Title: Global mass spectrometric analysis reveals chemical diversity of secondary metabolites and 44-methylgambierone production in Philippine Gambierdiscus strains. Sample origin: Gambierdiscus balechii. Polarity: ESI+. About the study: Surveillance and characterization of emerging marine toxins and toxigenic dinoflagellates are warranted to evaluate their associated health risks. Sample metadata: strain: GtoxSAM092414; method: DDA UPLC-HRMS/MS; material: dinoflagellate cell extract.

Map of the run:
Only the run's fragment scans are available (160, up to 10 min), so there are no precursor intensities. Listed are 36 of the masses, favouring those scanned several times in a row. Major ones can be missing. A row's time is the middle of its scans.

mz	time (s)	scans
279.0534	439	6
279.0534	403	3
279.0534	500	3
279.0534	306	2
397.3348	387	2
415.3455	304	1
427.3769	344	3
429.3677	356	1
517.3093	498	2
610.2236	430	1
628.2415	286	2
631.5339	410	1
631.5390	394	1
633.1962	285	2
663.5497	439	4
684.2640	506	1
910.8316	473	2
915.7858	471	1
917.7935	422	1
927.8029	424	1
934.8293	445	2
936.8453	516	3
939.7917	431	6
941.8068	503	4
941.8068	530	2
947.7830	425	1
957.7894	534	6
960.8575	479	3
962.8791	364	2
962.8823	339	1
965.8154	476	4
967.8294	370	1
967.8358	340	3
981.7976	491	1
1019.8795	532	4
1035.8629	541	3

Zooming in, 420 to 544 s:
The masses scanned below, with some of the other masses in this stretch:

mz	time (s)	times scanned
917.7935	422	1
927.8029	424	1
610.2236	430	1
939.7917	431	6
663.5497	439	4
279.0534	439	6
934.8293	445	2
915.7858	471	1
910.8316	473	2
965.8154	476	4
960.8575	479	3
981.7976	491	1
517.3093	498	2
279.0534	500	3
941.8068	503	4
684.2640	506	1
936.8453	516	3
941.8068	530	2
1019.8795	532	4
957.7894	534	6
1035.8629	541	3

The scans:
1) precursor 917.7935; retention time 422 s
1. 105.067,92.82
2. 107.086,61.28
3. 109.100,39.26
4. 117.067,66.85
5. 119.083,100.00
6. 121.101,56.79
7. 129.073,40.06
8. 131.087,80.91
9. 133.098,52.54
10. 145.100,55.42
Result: Tentative composition C61H105O5+. Much of the strong signal is not assigned to this ion.

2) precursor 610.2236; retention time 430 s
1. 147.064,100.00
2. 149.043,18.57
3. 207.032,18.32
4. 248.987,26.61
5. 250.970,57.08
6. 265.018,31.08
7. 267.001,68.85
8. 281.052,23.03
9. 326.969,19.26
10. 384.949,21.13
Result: Likely siloxane background ion. A better scan would help confirm this. Estimated probability 0.93.

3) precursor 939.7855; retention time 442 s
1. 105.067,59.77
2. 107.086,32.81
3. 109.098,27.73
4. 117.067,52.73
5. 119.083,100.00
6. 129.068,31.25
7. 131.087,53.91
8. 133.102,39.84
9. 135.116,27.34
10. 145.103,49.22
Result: Tentative composition C63H103O5+. Much of the strong signal is not assigned to this ion.

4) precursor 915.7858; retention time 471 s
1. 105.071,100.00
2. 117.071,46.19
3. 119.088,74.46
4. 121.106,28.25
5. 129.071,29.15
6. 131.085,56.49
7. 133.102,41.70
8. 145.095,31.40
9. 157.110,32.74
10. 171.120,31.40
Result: Tentative composition C61H103O5+.

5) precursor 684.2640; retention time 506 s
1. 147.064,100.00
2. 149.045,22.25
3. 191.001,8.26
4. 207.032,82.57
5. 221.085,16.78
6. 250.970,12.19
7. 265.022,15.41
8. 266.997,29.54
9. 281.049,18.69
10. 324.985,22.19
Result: Likely siloxane background ion. Estimated probability 0.95.

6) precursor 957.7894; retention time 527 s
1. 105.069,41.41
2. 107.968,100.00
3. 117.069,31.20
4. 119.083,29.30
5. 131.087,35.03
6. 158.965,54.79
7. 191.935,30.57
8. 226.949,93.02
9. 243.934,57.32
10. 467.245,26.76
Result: Tentative composition C63H105O6+. A better scan would help confirm this. Much of the strong signal is not assigned to this ion.

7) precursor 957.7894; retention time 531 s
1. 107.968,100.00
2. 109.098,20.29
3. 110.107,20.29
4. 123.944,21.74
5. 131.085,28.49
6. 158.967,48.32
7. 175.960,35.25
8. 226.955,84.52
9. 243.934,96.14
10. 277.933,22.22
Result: Tentative composition C63H105O6+.

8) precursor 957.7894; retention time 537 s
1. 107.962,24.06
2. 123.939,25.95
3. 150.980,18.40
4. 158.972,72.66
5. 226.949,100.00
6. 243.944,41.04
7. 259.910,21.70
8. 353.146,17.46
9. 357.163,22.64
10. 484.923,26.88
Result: Tentative composition C63H105O6+. A better scan would help confirm this. Much of the strong signal is not assigned to this ion.

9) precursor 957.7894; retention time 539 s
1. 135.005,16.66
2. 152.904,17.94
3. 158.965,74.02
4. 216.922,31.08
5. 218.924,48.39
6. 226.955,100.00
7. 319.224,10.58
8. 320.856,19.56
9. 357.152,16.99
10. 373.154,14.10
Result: Tentative composition C63H105O6+. A better scan would help confirm this. Much of the strong signal is not assigned to this ion.

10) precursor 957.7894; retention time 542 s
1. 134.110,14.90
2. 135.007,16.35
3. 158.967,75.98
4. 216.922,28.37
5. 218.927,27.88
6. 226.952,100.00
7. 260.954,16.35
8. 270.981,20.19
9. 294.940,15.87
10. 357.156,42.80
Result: Tentative composition C63H105O6+. A better scan would help confirm this. Much of the strong signal is not assigned to this ion.

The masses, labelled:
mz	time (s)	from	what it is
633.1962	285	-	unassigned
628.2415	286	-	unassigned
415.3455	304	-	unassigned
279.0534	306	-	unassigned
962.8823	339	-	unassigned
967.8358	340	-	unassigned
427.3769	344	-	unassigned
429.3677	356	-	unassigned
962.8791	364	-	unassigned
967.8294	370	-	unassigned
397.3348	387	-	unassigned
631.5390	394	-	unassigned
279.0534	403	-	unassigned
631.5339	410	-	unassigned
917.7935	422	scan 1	tentatively C61H105O5+ (the spectrum may be mixed)
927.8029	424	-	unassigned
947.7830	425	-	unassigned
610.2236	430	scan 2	probably a siloxane background ion
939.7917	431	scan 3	tentatively C63H103O5+ (the spectrum may be mixed)
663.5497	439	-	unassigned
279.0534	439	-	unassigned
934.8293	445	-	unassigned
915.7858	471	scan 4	tentatively C61H103O5+
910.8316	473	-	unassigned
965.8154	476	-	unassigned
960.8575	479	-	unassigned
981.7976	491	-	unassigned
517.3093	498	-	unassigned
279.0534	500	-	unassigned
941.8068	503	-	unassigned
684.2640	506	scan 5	probably a siloxane background ion
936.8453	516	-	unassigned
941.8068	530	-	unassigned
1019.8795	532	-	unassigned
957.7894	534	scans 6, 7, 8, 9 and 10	tentatively C63H105O6+ (the spectrum may be mixed)
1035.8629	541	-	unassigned